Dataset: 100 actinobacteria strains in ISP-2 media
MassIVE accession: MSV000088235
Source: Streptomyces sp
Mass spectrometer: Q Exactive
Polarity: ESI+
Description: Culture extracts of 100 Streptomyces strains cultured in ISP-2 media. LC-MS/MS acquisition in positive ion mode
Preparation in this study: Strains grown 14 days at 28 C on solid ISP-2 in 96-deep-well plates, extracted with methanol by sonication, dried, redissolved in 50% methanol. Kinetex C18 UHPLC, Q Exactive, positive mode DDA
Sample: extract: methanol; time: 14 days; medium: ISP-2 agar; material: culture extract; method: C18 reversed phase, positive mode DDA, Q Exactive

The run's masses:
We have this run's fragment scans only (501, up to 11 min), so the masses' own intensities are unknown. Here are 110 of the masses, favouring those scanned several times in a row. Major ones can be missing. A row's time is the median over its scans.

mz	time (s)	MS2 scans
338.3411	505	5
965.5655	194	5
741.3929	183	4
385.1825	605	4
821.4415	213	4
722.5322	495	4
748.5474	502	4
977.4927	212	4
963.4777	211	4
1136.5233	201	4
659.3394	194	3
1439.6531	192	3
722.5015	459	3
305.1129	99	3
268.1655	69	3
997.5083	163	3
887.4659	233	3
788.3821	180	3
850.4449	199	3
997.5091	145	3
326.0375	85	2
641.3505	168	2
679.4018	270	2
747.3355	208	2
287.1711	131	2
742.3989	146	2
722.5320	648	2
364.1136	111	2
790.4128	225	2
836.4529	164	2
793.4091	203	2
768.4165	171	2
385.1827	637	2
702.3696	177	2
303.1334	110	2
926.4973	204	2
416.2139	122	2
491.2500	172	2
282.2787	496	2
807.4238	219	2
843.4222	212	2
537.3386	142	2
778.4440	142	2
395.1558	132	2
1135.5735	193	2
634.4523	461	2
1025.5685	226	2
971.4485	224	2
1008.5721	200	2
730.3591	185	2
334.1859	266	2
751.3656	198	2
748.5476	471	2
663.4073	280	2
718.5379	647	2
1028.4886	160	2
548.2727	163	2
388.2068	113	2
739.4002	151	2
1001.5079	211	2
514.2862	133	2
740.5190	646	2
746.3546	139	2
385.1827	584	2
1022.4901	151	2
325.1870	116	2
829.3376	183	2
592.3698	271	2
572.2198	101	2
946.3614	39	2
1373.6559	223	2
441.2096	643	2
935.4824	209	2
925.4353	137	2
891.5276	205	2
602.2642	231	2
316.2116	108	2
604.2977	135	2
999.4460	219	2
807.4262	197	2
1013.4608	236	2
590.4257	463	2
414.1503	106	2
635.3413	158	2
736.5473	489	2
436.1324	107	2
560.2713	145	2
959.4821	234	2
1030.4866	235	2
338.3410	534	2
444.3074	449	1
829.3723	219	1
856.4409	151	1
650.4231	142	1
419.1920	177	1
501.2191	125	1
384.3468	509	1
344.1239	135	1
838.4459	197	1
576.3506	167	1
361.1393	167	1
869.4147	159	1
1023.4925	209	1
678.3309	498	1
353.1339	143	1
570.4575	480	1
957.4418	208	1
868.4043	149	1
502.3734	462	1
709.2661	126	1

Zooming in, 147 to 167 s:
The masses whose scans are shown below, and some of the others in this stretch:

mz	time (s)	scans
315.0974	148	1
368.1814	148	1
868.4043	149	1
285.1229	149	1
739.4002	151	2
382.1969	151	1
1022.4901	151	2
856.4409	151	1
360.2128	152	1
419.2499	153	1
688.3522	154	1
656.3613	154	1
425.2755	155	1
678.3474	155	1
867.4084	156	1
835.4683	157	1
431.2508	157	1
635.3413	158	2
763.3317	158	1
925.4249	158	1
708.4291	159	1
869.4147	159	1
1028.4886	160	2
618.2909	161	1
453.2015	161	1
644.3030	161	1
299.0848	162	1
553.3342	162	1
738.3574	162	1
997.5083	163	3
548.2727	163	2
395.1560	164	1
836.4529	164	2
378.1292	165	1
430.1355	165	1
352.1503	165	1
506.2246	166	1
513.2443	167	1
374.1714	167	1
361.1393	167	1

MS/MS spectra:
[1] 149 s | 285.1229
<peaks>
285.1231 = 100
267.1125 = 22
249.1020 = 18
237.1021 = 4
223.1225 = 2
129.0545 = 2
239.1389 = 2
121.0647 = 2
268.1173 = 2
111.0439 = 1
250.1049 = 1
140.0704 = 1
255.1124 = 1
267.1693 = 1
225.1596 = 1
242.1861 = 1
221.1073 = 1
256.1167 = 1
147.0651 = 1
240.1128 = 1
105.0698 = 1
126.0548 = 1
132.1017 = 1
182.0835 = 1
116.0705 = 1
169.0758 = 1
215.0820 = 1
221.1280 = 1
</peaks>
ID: C16H17N2O3+; most likely C16H16N2O3 as [M+H]+. No structure assigned. (p = 0.85).
Assigned peaks: m/z 111.0439 C6H7O2+ | m/z 121.0647 C8H9O+ | m/z 129.0545 C6H9O3+ | m/z 140.0704 C7H10NO2+ | m/z 221.1073 C15H13N2+ loss of CH2O2 + H2O | m/z 223.1225 C15H15N2+ loss of CH2O3 | m/z 237.1021 C15H13N2O+ loss of CH4O2 | m/z 249.1020 C16H13N2O+ loss of 2 H2O | m/z 255.1124 C15H15N2O2+ loss of CH2O | m/z 267.1125 C16H15N2O2+ loss of H2O | m/z 285.1231 C16H17N2O3+ (precursor)

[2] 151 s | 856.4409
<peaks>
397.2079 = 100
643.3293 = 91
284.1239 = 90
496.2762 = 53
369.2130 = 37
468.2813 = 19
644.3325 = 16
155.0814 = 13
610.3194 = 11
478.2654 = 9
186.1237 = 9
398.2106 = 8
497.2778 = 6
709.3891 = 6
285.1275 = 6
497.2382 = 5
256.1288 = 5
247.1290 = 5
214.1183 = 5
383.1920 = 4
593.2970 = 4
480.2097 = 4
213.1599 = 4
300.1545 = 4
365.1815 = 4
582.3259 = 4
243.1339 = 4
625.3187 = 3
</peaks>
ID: C37H62N9O14+; most likely C37H61N9O14 as [M+H]+. No structure assigned. (p = 0.84).
Ranked candidates for C37H61N9O14 [M+H]+: CCC(C)C(NC(=O)C(CCC(=O)O)NC(=O)CNC(=O)C1CCCN1C(=O)C(NC(=O)C(N)CC(N)=O)C(C)C)C(=O)NC(C(=O)NC(CCC(=O)O)C(=O)O)C(C)C (in silico): 7% | CC(C)CC(NC(=O)C(CCC(=O)O)NC(=O)CNC(=O)C1CCCN1C(=O)C(NC(=O)C(N)CC(N)=O)C(C)C)C(=O)NC(C(=O)NC(CCC(=O)O)C(=O)O)C(C)C (in silico): 4% | other: 89%
Assigned peaks: m/z 155.0814 C7H11N2O2+ | m/z 186.1237 C8H16N3O2+ | m/z 213.1599 C11H21N2O2+ | m/z 214.1183 C9H16N3O3+ | m/z 256.1288 C11H18N3O4+ | m/z 300.1545 C13H22N3O5+

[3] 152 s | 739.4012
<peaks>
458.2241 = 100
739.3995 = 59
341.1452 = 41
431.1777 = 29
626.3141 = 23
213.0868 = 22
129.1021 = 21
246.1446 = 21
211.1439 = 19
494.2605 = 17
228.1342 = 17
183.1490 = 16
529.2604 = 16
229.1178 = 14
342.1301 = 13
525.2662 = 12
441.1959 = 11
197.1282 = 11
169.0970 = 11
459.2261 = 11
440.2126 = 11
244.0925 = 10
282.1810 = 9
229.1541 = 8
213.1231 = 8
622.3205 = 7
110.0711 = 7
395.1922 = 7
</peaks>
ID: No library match. No confident formula. Low-mass fragments fit 110.0711 C5H8N3+.

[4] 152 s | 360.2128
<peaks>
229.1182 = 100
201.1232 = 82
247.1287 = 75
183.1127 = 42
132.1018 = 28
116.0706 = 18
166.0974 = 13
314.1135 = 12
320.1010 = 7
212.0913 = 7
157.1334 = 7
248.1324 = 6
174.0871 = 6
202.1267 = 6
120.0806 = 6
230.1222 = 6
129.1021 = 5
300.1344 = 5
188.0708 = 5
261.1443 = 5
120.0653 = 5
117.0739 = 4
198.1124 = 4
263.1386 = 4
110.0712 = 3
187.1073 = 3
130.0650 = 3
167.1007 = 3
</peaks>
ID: C16H30N3O6+; most likely C16H29N3O6 as [M+H]+. No structure assigned. (p = 0.95).
Assigned peaks: m/z 116.0706 C5H10NO2+ | m/z 120.0653 C4H10NO3+ | m/z 120.0806 C8H10N+ | m/z 129.1021 C6H13N2O+ | m/z 132.1018 C6H14NO2+ | m/z 157.1334 C8H17N2O+ | m/z 166.0974 C8H12N3O+ | m/z 174.0871 C6H12N3O3+ | m/z 183.1127 C9H15N2O2+ | m/z 188.0708 C11H10NO2+ | m/z 201.1232 C9H17N2O3+ | m/z 212.0913 C10H14NO4+ | m/z 229.1182 C10H17N2O4+ | m/z 247.1287 C10H19N2O5+ | m/z 261.1443 C11H21N2O5+ loss of C5H9NO

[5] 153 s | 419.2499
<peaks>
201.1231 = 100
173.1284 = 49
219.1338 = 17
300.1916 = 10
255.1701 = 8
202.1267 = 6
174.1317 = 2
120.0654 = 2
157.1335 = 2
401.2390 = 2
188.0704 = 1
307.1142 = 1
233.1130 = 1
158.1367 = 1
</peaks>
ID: C18H35N4O7+; most likely C18H34N4O7 as [M+H]+. No structure assigned. (p = 0.73).
Ranked candidates for C18H34N4O7 [M+H]+: bisucaberin B, NCCCCCN(O)C(=O)CCC(=O)NCCCCCN(O)C(=O)CCC(=O)O: 37% | other: 63%
Assigned peaks: m/z 173.1284 C8H17N2O2+ | m/z 201.1231 C9H17N2O3+ | m/z 219.1338 C9H19N2O4+ | m/z 255.1701 C13H23N2O3+ | m/z 300.1916 C14H26N3O4+

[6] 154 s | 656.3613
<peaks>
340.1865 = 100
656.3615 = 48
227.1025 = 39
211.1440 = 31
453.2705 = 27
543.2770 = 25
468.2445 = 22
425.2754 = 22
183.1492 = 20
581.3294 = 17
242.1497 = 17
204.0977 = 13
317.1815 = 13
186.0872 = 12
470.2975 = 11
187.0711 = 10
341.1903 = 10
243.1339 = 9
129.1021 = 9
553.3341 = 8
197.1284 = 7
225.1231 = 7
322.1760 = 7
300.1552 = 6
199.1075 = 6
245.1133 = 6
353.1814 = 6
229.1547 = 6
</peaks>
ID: C29H50N7O10+; most likely C29H49N7O10 as [M+H]+. No structure assigned. (p = 0.91).
Assigned peaks: m/z 129.1021 C6H13N2O+ | m/z 183.1492 C10H19N2O+ | m/z 186.0872 C7H12N3O3+ | m/z 187.0711 C7H11N2O4+ | m/z 197.1284 C10H17N2O2+ | m/z 199.1075 C9H15N2O3+ | m/z 204.0977 C7H14N3O4+ | m/z 211.1440 C11H19N2O2+ | m/z 225.1231 C11H17N2O3+ | m/z 227.1025 C10H15N2O4+ | m/z 229.1547 C11H21N2O3+ | m/z 242.1497 C11H20N3O3+ | m/z 243.1339 C11H19N2O4+ | m/z 317.1815 C13H25N4O5+ | m/z 468.2445 C21H34N5O7+ | m/z 543.2770 C23H39N6O9+ | m/z 553.3341 C26H45N6O7+ | m/z 581.3294 C27H45N6O8+ loss of C2H5NO2 | m/z 656.3615 C29H50N7O10+ (precursor)

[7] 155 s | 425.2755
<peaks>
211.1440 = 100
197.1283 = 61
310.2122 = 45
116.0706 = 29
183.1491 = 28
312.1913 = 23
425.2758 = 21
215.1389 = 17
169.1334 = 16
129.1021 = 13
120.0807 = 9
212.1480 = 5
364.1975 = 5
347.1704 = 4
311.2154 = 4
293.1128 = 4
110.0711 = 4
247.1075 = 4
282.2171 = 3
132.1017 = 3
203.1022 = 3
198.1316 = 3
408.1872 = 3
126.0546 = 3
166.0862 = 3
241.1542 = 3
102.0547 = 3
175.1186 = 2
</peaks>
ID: C21H37N4O5+; most likely C21H36N4O5 as [M+H]+. No structure assigned. (p = 0.96).
Ranked candidates for C21H36N4O5 [M+H]+: CC(C)CC(N)C(=O)N1CCCC1C(=O)NC(C(=O)N1CCCC1C(=O)O)C(C)C (in silico): 14% | CCC(C)C(N)C(=O)N1CCCC1C(=O)NC(C(=O)N1CCCC1C(=O)O)C(C)C (in silico): 4% | other: 82%
Assigned peaks: m/z 116.0706 C5H10NO2+ | m/z 120.0807 C8H10N+ | m/z 129.1021 C6H13N2O+ | m/z 169.1334 C9H17N2O+ | m/z 183.1491 C10H19N2O+ | m/z 197.1283 C10H17N2O2+ | m/z 211.1440 C11H19N2O2+ | m/z 215.1389 C10H19N2O3+ | m/z 310.2122 C16H28N3O3+ | m/z 312.1913 C15H26N3O4+ | m/z 425.2758 C21H37N4O5+ (precursor)

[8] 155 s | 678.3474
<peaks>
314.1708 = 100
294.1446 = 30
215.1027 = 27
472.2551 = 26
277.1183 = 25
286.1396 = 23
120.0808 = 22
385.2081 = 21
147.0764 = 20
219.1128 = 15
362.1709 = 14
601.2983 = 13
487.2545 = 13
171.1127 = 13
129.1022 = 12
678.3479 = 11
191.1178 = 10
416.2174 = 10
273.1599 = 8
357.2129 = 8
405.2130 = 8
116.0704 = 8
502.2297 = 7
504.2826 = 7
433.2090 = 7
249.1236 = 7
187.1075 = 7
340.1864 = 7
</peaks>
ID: Ion formula probably C29H49N7NaO10+. Another ion of the same compound would help confirm this. (p = 0.70).
Assigned peaks: m/z 116.0704 C5H10NO2+ | m/z 120.0808 C8H10N+ | m/z 129.1022 C6H13N2O+ | m/z 147.0764 C5H11N2O3+ | m/z 171.1127 C8H15N2O2+ | m/z 187.1075 C8H15N2O3+ | m/z 191.1178 C11H15N2O+ | m/z 219.1128 C12H15N2O2+ | m/z 678.3479 C29H49N7NaO10+ (precursor)

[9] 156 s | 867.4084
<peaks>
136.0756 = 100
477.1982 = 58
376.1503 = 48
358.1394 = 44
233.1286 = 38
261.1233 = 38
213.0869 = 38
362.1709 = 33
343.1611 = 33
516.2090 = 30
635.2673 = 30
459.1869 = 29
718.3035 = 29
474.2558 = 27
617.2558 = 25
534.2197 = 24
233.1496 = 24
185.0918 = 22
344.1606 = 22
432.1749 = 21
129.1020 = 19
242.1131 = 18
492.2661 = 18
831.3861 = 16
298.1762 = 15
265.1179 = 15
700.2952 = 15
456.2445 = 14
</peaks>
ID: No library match. No confident formula. Precursor loses 2 H2O to 831.3861.

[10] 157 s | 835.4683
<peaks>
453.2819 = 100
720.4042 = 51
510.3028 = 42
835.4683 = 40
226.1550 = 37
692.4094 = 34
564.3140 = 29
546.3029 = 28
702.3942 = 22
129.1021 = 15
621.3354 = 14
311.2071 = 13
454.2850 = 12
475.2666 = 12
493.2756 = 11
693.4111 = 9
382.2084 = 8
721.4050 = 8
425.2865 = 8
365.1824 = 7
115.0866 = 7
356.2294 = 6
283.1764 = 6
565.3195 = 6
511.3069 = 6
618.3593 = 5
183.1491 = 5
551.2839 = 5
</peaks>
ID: Ion formula probably C38H63N10O11+. (p = 0.61).
Assigned peaks: m/z 115.0866 C5H11N2O+ | m/z 129.1021 C6H13N2O+ | m/z 183.1491 C10H19N2O+ | m/z 226.1550 C11H20N3O2+ | m/z 835.4683 C38H63N10O11+ (precursor)

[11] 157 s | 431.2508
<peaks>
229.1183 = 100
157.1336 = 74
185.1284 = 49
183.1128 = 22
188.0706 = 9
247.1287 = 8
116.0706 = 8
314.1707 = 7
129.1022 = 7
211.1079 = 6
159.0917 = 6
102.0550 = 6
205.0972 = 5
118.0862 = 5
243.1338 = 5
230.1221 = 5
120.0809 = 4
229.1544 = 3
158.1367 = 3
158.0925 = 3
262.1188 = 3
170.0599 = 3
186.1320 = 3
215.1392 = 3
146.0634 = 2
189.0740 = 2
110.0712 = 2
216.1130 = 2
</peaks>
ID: C19H35N4O7+; most likely C19H34N4O7 as [M+H]+. No structure assigned. (p = 0.93).
Assigned peaks: m/z 102.0550 C4H8NO2+ | m/z 116.0706 C5H10NO2+ | m/z 118.0862 C5H12NO2+ | m/z 129.1022 C6H13N2O+ | m/z 157.1336 C8H17N2O+ | m/z 159.0917 C10H11N2+ | m/z 183.1128 C9H15N2O2+ | m/z 185.1284 C9H17N2O2+ | m/z 188.0706 C11H10NO2+ | m/z 205.0972 C11H13N2O2+ | m/z 211.1079 C10H15N2O3+ | m/z 229.1183 C10H17N2O4+ | m/z 243.1338 C11H19N2O4+ | m/z 247.1287 C10H19N2O5+ | m/z 314.1707 C14H24N3O5+

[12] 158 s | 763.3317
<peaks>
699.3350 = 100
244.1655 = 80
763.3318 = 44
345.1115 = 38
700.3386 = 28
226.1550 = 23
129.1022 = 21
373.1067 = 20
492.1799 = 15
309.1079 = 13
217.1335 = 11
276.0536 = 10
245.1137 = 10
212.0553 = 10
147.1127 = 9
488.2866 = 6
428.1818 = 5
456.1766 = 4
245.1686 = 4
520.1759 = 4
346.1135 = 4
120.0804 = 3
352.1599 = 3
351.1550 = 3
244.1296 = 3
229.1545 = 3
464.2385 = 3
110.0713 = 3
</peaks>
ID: Ion formula probably C35H51N6O11S+. (p = 0.59).
Assigned peaks: m/z 129.1022 C6H13N2O+ | m/z 147.1127 C6H15N2O2+ | m/z 212.0553 C9H10NO5+ | m/z 217.1335 C13H17N2O+ | m/z 226.1550 C11H20N3O2+ | m/z 244.1655 C11H22N3O3+ | m/z 492.1799 C23H30N3O7S+ | m/z 763.3318 C35H51N6O11S+ (precursor)

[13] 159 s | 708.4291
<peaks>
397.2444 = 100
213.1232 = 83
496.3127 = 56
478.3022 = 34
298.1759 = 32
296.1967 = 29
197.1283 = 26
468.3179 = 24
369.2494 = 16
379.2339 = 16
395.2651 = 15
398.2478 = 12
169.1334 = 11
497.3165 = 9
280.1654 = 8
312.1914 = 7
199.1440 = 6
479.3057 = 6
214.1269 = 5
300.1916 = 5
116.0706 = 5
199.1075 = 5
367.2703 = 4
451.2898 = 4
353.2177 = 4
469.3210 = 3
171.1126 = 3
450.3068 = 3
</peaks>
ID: Likely CC(C)C(NC(=O)C(NC(=O)C1CCCN1C(=O)C(N)C(C)O)C(C)C)C(=O)NC(C(=O)N1CCCC1C(=O)N1CCCC1C(=O)O)C(C)C or a close isomer (C34H57N7O9, [M+H]+). (p = 0.80). Likely class: Polypeptides.
Assigned peaks: m/z 116.0706 C5H10NO2+ | m/z 169.1334 C9H17N2O+ | m/z 197.1283 C10H17N2O2+ | m/z 199.1075 C9H15N2O3+ | m/z 199.1440 C10H19N2O2+ | m/z 213.1232 C10H17N2O3+ | m/z 280.1654 C14H22N3O3+ | m/z 296.1967 C15H26N3O3+ | m/z 496.3127 C24H42N5O6+

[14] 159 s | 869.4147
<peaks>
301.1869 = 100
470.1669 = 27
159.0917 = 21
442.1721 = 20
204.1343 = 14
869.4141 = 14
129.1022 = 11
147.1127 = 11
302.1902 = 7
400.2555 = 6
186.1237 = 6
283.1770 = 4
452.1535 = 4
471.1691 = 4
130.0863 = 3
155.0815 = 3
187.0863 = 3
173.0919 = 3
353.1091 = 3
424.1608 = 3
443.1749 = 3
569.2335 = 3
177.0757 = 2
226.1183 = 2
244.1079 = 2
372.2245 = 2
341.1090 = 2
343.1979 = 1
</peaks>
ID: Ion formula probably C40H57N10O12+. (p = 0.68).
Ranked candidates for C40H56N10O12 [M+H]+: CC(C)C(NC(=O)C(Cc1c[nH]c2ccccc12)NC(=O)CNC(=O)C(CC(=O)O)NC(=O)C1CCC(=O)N1)C(=O)N1CCCC1C(=O)NCC(=O)NC(CCCCN)C(=O)O (in silico): 13% | other: 87%
Assigned peaks: m/z 129.1022 C6H13N2O+ | m/z 147.1127 C6H15N2O2+ | m/z 159.0917 C10H11N2+ | m/z 186.1237 C8H16N3O2+ | m/z 204.1343 C8H18N3O3+ | m/z 283.1770 C13H23N4O3+ | m/z 869.4141 C40H57N10O12+ (precursor)

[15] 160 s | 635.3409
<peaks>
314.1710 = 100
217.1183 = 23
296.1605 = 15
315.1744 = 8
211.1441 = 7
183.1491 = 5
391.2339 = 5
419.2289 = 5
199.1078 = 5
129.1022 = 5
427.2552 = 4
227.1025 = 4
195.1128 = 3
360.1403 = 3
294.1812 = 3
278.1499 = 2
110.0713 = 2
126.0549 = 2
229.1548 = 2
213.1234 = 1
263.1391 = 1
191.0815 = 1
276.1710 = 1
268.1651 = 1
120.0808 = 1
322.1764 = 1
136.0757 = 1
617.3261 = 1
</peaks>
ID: C30H47N6O9+; most likely C30H46N6O9 as [M+H]+. No structure assigned. (p = 0.92).
Ranked candidates for C30H46N6O9 [M+H]+: CC(C)CC(NC(=O)C1CCCN1C(=O)C1CCC(=O)N1)C(=O)N1CCCC1C(=O)N1CCCC1C(=O)NC(C(=O)O)C(C)O (in silico): 13% | CCC(C)C(NC(=O)C1CCCN1C(=O)C1CCC(=O)N1)C(=O)N1CCCC1C(=O)N1CCCC1C(=O)NC(C(=O)O)C(C)O (in silico): 3% | other: 84%
Assigned peaks: m/z 129.1022 C6H13N2O+ | m/z 183.1491 C10H19N2O+ | m/z 199.1078 C9H15N2O3+ | m/z 211.1441 C11H19N2O2+ | m/z 217.1183 C9H17N2O4+ | m/z 296.1605 C14H22N3O4+ | m/z 314.1710 C14H24N3O5+ | m/z 427.2552 C20H35N4O6+

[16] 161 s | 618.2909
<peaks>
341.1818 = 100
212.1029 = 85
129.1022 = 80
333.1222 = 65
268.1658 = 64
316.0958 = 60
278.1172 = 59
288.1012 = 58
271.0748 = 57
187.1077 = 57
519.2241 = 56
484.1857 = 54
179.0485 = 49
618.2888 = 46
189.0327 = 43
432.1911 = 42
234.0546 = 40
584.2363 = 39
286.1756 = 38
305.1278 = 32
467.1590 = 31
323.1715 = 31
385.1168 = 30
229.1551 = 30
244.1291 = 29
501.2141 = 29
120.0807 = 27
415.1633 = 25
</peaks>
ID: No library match. No confident formula. Low-mass fragments fit 120.0807 C8H10N+. Often a marker: 120.0807 (phenylalanine immonium); isomers are possible.

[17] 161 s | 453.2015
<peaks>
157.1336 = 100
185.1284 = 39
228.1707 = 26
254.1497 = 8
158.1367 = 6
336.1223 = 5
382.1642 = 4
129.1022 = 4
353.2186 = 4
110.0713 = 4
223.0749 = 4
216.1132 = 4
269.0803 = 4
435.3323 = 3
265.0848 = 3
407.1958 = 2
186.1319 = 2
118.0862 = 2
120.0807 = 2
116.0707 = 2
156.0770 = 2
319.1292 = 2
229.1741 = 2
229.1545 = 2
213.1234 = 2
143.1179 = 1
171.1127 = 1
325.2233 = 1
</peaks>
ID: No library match. Formula candidates: C17H33N4O8S+, score 0.29. Low-mass fragments fit 157.1336 C8H17N2O+.

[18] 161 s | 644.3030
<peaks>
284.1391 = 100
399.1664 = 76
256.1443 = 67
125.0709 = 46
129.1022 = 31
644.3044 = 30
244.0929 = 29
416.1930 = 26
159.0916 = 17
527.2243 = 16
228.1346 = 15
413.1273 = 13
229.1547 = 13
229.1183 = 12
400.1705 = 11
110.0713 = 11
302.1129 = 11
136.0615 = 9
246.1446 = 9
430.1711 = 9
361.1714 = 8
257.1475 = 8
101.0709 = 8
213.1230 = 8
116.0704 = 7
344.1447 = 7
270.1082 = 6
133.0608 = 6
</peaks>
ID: C30H42N7O9+; most likely C30H41N7O9 as [M+H]+. No structure assigned. (p = 0.98). Likely class: Polypeptides.
Ranked candidates for C30H41N7O9 [M+H]+: CC(C)C(NC(=O)C(CCC(N)=O)NC(=O)C(CC(=O)O)NC(=O)C(Cc1c[nH]c2ccccc12)NC(=O)C1CCCN1)C(=O)O (in silico): 21% | other: 79%
Assigned peaks: m/z 101.0709 C4H9N2O+ | m/z 110.0713 C5H8N3+ | m/z 116.0704 C5H10NO2+ | m/z 125.0709 C6H9N2O+ | m/z 129.1022 C6H13N2O+ | m/z 133.0608 C4H9N2O3+ | m/z 136.0615 C5H6N5+ | m/z 159.0916 C10H11N2+ | m/z 213.1230 C10H17N2O3+ | m/z 228.1346 C10H18N3O3+ | m/z 229.1183 C10H17N2O4+ | m/z 229.1547 C11H21N2O3+ | m/z 246.1446 C10H20N3O4+ | m/z 256.1443 C15H18N3O+ | m/z 270.1082 C11H16N3O5+ | m/z 284.1391 C16H18N3O2+ | m/z 302.1129 C15H16N3O4+ | m/z 361.1714 C14H25N4O7+ | m/z 413.1273 C14H19N7O8+• | m/z 430.1711 C20H24N5O6+ | m/z 527.2243 C25H31N6O7+ | m/z 644.3044 C30H42N7O9+ (precursor)

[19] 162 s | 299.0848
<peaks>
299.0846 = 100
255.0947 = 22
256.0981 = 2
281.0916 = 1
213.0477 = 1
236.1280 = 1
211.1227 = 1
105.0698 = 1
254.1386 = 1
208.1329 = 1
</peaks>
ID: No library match. Formula candidates: C16H15N2O2S+, score 0.55; C10H16N2NaO7+, score 0.13. If right, neutral C16H14N2O2S, [M+H]+. If C16H15N2O2S+: fragments: 255.0947 C15H15N2S+, 213.0477 C12H9N2S+. Precursor loses CO2 to 255.0947.

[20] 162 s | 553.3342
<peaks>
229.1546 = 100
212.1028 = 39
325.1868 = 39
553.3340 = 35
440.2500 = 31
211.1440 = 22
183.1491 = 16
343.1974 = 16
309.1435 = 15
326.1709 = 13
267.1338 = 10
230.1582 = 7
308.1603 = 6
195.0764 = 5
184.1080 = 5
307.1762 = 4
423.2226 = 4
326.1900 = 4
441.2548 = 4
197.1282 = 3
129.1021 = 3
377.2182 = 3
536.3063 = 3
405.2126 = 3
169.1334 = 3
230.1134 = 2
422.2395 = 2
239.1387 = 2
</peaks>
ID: C26H45N6O7+; most likely C26H44N6O7 as [M+H]+. No structure assigned. (p = 1.00).
Assigned peaks: m/z 183.1491 C10H19N2O+ | m/z 184.1080 C8H14N3O2+ | m/z 195.0764 C9H11N2O3+ | m/z 211.1440 C11H19N2O2+ | m/z 212.1028 C9H14N3O3+ | m/z 229.1546 C11H21N2O3+ | m/z 267.1338 C13H19N2O4+ | m/z 308.1603 C15H22N3O4+ | m/z 309.1435 C15H21N2O5+ | m/z 325.1868 C15H25N4O4+ | m/z 326.1709 C15H24N3O5+ | m/z 343.1974 C15H27N4O5+ | m/z 423.2226 C20H31N4O6+ | m/z 440.2500 C20H34N5O6+ | m/z 553.3340 C26H45N6O7+ (precursor)

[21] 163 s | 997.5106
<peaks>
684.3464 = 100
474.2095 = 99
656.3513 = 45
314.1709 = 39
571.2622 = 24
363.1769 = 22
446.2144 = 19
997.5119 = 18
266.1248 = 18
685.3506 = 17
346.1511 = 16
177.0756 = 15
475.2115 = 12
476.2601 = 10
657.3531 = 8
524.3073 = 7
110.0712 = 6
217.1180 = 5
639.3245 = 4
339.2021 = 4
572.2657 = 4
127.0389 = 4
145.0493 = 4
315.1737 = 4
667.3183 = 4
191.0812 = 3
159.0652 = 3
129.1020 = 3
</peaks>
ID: C46H69N12O13+; most likely C46H68N12O13 as [M+H]+. No structure assigned. (p = 0.73).
Ranked candidates for C46H68N12O13 [M+H]+: CC(C)CC(NC(=O)C1CCCN1C(=O)C(CCC(N)=O)NC(=O)C(Cc1cnc[nH]1)NC(=O)C1CCCN1C(=O)C1CCC(=O)N1)C(=O)N1CCCC1C(=O)N1CCCC1C(=O)NC(C(=O)O)C(C)O (in silico): 8% | CCC(C)C(NC(=O)C1CCCN1C(=O)C(CCC(N)=O)NC(=O)C(Cc1cnc[nH]1)NC(=O)C1CCCN1C(=O)C1CCC(=O)N1)C(=O)N1CCCC1C(=O)N1CCCC1C(=O)NC(C(=O)O)C(C)O (in silico): 3% | other: 89%
Assigned peaks: m/z 110.0712 C5H8N3+ | m/z 177.0756 C7H13O5+ | m/z 217.1180 C9H17N2O4+ | m/z 997.5119 C46H69N12O13+ (precursor)

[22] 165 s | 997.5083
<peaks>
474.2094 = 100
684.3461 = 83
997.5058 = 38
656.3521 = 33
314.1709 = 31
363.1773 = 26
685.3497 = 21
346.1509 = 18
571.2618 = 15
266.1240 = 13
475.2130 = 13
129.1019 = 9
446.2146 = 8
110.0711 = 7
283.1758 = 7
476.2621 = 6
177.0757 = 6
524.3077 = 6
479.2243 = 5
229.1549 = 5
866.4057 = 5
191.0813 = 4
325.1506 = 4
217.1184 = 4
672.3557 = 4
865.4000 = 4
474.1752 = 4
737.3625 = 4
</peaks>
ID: C46H69N12O13+; most likely C46H68N12O13 as [M+H]+. No structure assigned. (p = 0.72).
Ranked candidates for C46H68N12O13 [M+H]+: CC(C)CC(NC(=O)C1CCCN1C(=O)C(CCC(N)=O)NC(=O)C(Cc1cnc[nH]1)NC(=O)C1CCCN1C(=O)C1CCC(=O)N1)C(=O)N1CCCC1C(=O)N1CCCC1C(=O)NC(C(=O)O)C(C)O (in silico): 8% | CCC(C)C(NC(=O)C1CCCN1C(=O)C(CCC(N)=O)NC(=O)C(Cc1cnc[nH]1)NC(=O)C1CCCN1C(=O)C1CCC(=O)N1)C(=O)N1CCCC1C(=O)N1CCCC1C(=O)NC(C(=O)O)C(C)O (in silico): 3% | other: 89%
Assigned peaks: m/z 110.0711 C5H8N3+ | m/z 129.1019 C6H13N2O+ | m/z 177.0757 C7H13O5+ | m/z 191.0813 C10H11N2O2+ | m/z 229.1549 C11H21N2O3+ | m/z 866.4057 C41H56N9O12+ | m/z 997.5058 C46H69N12O13+ (precursor)

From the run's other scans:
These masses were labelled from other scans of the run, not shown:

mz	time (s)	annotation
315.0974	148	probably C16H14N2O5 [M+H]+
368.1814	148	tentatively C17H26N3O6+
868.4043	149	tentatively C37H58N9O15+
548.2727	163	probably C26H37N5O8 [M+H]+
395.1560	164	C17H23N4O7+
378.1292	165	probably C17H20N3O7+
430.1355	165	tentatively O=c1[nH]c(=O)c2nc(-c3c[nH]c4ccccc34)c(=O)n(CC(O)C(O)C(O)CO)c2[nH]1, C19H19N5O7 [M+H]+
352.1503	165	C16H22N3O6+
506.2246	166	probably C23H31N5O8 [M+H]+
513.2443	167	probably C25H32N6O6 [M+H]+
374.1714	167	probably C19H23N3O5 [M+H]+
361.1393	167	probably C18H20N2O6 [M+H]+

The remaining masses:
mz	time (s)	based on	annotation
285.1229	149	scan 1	probably C16H16N2O3 [M+H]+
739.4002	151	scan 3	unknown
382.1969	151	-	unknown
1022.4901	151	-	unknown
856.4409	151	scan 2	probably C37H61N9O14 [M+H]+
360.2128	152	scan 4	probably C16H29N3O6 [M+H]+
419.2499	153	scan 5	probably C18H34N4O7 [M+H]+
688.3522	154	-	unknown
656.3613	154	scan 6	probably C29H49N7O10 [M+H]+
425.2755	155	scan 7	probably C21H36N4O5 [M+H]+
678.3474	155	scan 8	tentatively C29H49N7NaO10+
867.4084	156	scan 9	unknown
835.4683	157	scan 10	tentatively C38H63N10O11+
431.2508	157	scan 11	probably C19H34N4O7 [M+H]+
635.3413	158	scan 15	probably C30H46N6O9 [M+H]+
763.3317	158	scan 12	tentatively C35H51N6O11S+
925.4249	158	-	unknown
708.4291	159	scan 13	likely CC(C)C(NC(=O)C(NC(=O)C1CCCN1C(=O)C(N)C(C)O)C(C)C)C(=O)NC(C(=O)N1CCCC1C(=O)N1CCCC1C(=O)O)C(C)C or an isomer, C34H57N7O9 [M+H]+
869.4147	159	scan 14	tentatively C40H57N10O12+
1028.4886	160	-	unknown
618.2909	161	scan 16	unknown
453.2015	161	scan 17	unknown
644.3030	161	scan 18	probably C30H41N7O9 [M+H]+
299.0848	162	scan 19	unknown
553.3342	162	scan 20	probably C26H44N6O7 [M+H]+
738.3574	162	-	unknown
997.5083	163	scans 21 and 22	probably C46H68N12O13 [M+H]+
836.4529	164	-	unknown